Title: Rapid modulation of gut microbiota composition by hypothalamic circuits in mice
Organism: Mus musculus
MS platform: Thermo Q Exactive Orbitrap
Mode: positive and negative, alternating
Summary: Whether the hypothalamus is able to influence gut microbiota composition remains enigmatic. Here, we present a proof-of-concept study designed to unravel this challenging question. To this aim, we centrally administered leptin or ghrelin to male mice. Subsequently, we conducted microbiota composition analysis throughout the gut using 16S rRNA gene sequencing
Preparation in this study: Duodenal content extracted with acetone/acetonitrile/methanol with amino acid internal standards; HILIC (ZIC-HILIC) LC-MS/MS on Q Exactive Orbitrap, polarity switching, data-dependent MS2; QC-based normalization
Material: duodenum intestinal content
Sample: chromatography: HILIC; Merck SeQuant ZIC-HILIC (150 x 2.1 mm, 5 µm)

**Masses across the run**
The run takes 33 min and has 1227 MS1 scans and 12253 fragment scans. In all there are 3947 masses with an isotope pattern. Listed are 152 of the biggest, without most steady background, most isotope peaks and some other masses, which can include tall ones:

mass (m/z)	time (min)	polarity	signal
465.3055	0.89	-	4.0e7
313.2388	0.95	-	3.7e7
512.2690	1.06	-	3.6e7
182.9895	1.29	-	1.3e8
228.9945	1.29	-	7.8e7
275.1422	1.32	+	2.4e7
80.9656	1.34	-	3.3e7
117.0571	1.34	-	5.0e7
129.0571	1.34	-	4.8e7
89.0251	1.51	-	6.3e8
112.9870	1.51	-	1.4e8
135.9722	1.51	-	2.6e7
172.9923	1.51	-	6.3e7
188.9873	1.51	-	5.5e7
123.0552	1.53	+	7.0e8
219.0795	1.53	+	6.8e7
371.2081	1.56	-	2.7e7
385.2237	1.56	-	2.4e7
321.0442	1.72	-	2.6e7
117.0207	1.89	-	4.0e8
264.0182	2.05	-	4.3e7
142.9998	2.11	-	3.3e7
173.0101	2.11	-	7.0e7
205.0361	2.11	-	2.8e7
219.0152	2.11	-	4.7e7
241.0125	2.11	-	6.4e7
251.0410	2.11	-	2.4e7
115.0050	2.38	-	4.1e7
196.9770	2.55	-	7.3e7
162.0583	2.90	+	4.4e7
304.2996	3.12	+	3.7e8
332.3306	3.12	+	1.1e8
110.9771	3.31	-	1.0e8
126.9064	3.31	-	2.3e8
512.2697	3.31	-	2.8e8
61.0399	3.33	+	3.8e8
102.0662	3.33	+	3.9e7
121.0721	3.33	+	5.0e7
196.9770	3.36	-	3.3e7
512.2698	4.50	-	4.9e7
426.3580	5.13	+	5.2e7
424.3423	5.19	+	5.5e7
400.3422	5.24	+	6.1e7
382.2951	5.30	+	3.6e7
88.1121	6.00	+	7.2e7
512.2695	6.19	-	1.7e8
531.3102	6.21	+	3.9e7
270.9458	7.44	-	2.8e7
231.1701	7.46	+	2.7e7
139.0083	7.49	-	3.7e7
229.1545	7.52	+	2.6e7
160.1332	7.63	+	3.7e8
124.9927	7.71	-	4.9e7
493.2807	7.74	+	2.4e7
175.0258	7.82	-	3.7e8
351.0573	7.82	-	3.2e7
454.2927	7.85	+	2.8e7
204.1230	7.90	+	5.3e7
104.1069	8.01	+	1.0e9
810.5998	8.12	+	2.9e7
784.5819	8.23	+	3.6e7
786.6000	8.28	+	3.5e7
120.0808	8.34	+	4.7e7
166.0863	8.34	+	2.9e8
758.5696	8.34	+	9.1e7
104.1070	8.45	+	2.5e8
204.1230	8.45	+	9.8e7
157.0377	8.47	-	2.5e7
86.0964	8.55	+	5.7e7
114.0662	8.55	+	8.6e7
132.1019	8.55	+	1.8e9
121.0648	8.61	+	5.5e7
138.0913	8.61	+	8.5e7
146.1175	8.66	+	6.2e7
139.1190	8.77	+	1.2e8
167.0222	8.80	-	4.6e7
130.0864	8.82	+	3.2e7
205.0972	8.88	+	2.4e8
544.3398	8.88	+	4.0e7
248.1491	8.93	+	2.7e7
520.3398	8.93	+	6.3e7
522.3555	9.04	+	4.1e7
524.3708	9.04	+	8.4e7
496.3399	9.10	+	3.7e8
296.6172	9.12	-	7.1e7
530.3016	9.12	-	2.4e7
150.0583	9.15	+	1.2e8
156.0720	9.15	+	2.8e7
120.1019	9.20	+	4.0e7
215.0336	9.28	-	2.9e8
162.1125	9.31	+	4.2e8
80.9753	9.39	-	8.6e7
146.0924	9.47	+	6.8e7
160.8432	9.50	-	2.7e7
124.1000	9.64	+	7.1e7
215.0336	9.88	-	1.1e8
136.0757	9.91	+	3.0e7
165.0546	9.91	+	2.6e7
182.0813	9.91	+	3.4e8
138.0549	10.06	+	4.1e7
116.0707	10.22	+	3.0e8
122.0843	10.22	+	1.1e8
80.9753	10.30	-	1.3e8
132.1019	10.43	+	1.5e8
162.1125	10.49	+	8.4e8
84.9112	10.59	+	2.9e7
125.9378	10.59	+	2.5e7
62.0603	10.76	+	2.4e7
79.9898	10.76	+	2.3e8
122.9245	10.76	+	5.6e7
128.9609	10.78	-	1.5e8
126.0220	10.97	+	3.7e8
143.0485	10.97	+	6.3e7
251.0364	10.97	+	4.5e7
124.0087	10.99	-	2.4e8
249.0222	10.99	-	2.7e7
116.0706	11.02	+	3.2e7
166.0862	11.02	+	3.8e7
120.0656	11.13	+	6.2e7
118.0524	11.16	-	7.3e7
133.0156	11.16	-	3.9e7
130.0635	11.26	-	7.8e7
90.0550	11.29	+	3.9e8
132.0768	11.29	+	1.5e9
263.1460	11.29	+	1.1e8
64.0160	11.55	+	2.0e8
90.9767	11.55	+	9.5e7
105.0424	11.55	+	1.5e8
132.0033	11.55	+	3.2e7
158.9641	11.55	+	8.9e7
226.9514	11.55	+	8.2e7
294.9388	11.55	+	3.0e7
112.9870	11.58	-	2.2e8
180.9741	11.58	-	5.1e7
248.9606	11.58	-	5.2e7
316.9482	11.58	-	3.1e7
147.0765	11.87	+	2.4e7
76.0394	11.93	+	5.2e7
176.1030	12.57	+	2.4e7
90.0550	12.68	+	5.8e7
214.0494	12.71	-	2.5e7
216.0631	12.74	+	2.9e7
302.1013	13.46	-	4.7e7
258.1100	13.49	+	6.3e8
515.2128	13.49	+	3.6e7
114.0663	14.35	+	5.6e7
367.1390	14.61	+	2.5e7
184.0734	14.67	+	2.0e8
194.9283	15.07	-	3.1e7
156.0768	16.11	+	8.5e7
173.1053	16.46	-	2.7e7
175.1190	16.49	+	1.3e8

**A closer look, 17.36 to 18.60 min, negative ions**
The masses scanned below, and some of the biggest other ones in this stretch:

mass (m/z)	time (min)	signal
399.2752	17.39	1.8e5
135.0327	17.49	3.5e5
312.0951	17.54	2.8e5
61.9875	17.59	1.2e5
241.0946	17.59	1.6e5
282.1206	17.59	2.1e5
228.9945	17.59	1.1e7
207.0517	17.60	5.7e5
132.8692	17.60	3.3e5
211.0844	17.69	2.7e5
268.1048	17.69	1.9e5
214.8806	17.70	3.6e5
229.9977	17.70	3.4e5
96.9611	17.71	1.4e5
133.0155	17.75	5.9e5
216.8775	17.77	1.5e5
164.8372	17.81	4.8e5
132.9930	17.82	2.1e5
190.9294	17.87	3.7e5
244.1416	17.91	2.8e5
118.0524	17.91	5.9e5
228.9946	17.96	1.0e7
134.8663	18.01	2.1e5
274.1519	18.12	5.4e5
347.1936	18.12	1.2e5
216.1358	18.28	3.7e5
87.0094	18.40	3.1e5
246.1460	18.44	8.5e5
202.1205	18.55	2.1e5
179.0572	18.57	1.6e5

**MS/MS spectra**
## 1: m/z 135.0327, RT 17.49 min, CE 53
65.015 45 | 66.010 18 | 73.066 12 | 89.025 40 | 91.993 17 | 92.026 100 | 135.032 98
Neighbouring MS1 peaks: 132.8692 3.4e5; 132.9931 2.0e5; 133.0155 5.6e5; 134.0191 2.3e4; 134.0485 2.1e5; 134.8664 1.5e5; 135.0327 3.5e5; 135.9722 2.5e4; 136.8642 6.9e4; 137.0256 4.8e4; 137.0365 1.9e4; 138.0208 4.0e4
Mass differences fit HNCO to 92.026.

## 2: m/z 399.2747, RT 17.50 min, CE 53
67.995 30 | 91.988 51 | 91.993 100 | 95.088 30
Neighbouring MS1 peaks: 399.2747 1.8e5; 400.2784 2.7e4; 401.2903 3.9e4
Ion formula probably C22H39O6-. A better scan would help confirm this. Some main peaks are unassigned, so the spectrum may be mixed.

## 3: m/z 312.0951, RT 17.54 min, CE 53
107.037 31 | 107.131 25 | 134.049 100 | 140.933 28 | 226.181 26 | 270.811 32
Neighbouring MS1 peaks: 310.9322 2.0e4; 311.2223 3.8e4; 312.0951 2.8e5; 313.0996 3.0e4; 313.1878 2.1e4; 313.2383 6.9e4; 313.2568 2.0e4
Ion formula probably C11H14N5O6-. Confidence 0.66.
Fragment ions: 134.049 = C7H6N2O-•

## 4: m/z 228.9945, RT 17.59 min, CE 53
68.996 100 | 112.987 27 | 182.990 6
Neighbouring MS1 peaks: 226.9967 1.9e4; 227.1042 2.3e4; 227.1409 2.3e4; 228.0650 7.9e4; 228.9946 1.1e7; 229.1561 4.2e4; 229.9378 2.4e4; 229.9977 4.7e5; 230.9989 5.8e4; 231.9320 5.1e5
Ion formula probably C4H3F6O4-. Confidence 0.84.
Fragment ions: 68.996 = CF3- | 182.990 = C3HF6O2- (CH2O2 lost)

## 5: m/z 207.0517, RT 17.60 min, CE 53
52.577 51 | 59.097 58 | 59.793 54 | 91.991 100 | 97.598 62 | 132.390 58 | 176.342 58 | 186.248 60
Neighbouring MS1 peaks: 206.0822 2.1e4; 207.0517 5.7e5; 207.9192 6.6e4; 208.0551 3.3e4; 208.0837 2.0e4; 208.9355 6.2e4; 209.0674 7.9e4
Ion formula probably C7H11O7-. A better scan would help confirm this. Some main peaks are unassigned, so the spectrum may be mixed.

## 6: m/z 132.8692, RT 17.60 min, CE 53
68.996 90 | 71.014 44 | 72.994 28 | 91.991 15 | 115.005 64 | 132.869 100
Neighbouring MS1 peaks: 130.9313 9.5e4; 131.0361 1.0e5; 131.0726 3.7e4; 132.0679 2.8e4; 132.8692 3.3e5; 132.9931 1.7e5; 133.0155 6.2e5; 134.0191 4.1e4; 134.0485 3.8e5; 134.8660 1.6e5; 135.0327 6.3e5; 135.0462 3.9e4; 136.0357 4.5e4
Unknown. The spectrum may be mixed.

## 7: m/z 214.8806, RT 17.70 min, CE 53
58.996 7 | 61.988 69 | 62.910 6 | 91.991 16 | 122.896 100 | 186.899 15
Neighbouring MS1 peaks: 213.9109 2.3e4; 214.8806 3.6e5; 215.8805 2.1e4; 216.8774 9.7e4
Likely inorganic or metal-containing ion. Confidence 0.80.

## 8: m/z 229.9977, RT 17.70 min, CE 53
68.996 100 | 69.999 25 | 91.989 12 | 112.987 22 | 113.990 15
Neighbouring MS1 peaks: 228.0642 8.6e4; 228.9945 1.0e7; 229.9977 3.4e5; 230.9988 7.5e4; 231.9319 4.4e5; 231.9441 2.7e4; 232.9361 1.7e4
Ion formula probably C4H3F6O4-. The selected precursor is its M+1 isotope peak. Confidence 0.73.

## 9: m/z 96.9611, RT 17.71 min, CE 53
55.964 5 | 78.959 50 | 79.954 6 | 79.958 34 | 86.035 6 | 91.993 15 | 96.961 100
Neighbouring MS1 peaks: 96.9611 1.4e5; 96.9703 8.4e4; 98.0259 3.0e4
Likely inorganic or metal-containing ion. Confidence 0.65.

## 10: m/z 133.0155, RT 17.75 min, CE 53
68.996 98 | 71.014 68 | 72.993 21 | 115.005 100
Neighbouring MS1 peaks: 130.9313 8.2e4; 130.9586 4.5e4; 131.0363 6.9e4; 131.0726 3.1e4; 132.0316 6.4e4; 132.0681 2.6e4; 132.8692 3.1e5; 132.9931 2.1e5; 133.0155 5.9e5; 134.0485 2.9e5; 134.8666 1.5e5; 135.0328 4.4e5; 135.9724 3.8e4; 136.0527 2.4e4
Ion formula probably C5HN4O-. A better scan would help confirm this.

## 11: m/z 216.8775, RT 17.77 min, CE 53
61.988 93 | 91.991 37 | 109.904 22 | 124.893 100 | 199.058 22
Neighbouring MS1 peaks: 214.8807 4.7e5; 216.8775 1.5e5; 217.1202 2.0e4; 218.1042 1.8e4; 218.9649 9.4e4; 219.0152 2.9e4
Likely inorganic or metal-containing ion. Confidence 0.80.

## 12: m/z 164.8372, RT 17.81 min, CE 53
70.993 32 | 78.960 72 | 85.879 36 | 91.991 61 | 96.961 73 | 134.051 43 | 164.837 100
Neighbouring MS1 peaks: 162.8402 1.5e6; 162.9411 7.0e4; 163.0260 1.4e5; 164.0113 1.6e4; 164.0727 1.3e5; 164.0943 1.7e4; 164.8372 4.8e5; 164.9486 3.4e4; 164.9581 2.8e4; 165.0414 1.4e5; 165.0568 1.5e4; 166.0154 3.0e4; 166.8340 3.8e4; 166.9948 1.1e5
Likely inorganic or metal-containing ion. A better scan would help confirm this. Confidence 0.78.

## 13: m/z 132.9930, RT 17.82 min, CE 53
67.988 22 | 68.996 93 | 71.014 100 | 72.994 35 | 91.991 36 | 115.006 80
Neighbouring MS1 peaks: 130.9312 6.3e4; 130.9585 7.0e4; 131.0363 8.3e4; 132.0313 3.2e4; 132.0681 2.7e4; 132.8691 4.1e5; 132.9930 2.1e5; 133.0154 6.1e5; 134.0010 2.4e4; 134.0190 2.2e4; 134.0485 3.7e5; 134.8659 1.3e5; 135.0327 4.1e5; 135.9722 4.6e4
Small ions: 71.014 C3H3O2-. The spectrum may be mixed.

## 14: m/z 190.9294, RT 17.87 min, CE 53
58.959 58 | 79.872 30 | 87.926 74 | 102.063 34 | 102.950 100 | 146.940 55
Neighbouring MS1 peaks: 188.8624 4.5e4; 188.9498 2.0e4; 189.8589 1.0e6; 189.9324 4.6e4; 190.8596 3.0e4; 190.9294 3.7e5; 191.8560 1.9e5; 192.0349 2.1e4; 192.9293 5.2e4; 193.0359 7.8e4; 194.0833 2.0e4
Likely inorganic or metal-containing ion. Confidence 0.80.

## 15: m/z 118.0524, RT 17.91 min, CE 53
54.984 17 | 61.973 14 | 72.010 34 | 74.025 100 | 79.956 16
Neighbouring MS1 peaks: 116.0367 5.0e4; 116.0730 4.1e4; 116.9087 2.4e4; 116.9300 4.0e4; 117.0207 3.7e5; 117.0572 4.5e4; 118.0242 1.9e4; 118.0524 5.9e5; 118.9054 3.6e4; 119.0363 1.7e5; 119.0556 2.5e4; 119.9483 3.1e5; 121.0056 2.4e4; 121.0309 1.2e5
Mass differences fit C2H6O to 72.010. Small ions: 74.025 C2H4NO2-, 72.010 C2H2NO2-.

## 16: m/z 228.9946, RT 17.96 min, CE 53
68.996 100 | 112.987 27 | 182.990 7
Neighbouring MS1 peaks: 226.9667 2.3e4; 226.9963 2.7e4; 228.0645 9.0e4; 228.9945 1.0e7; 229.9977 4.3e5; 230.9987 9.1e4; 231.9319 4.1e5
Ion formula probably C4H3F6O4-. Confidence 0.84.
Fragment ions: 68.996 = CF3- | 182.990 = C3HF6O2- (CH2O2 lost)

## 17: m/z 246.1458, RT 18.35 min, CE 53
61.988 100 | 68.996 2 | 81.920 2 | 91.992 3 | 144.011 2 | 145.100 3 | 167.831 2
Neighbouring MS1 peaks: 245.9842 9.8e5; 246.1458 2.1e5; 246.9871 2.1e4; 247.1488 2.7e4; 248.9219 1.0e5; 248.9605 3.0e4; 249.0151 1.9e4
Ion formula C10H20N3O4-; adduct and structure open. Confidence 0.95.

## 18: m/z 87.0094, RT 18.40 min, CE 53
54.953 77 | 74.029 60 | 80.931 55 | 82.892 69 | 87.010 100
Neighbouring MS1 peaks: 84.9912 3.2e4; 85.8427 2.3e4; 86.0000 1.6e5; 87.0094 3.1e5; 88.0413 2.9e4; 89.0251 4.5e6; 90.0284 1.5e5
Likely inorganic or metal-containing ion. Confidence 0.65.

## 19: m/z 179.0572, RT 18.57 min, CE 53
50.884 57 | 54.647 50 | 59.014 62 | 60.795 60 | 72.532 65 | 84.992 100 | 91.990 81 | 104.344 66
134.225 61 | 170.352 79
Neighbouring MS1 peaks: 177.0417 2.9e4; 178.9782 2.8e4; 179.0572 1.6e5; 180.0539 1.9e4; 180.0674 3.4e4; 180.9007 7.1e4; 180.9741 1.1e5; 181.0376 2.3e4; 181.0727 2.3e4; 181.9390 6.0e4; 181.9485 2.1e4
Ion formula probably C7H7N4O2-. Some main peaks are unassigned, so the spectrum may be mixed.

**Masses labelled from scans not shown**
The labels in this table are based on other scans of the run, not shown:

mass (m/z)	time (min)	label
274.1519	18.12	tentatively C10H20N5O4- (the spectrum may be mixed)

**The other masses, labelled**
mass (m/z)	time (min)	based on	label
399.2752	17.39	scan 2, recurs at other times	tentatively C22H39O6- (the spectrum may be mixed) (perhaps background, or a peak's tail)
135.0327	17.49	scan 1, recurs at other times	no label (perhaps background, or a peak's tail)
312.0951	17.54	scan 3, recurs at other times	tentatively C11H14N5O6- (perhaps background, or a peak's tail)
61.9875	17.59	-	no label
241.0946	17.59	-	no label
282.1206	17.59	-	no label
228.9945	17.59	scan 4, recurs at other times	tentatively C4H3F6O4- (perhaps background, or a peak's tail)
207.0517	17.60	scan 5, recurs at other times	tentatively C7H11O7- (the spectrum may be mixed) (perhaps background, or a peak's tail)
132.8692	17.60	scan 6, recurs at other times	no label (perhaps background, or a peak's tail)
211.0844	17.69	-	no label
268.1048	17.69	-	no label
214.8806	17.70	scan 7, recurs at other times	probably an inorganic or metal-containing ion (perhaps background, or a peak's tail)
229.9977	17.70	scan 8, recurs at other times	perhaps an isotope peak of C4H3F6O4- (perhaps background, or a peak's tail)
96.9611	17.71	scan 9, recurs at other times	probably an inorganic or metal-containing ion (perhaps background, or a peak's tail)
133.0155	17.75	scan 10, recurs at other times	tentatively C5HN4O- (perhaps background, or a peak's tail)
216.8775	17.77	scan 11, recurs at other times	probably an inorganic or metal-containing ion (perhaps background, or a peak's tail)
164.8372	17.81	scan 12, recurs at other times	probably an inorganic or metal-containing ion (perhaps background, or a peak's tail)
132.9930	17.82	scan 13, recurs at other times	no label (perhaps background, or a peak's tail)
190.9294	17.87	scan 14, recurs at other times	probably an inorganic or metal-containing ion (perhaps background, or a peak's tail)
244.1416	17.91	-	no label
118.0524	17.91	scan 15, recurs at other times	no label (perhaps background, or a peak's tail)
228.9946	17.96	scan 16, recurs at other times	tentatively C4H3F6O4- (perhaps background, or a peak's tail)
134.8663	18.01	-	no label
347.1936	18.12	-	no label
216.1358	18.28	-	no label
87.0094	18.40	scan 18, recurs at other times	probably an inorganic or metal-containing ion (perhaps background, or a peak's tail)
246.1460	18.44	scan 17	C10H20N3O4-
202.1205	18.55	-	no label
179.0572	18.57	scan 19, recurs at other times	tentatively C7H7N4O2- (the spectrum may be mixed) (perhaps background, or a peak's tail)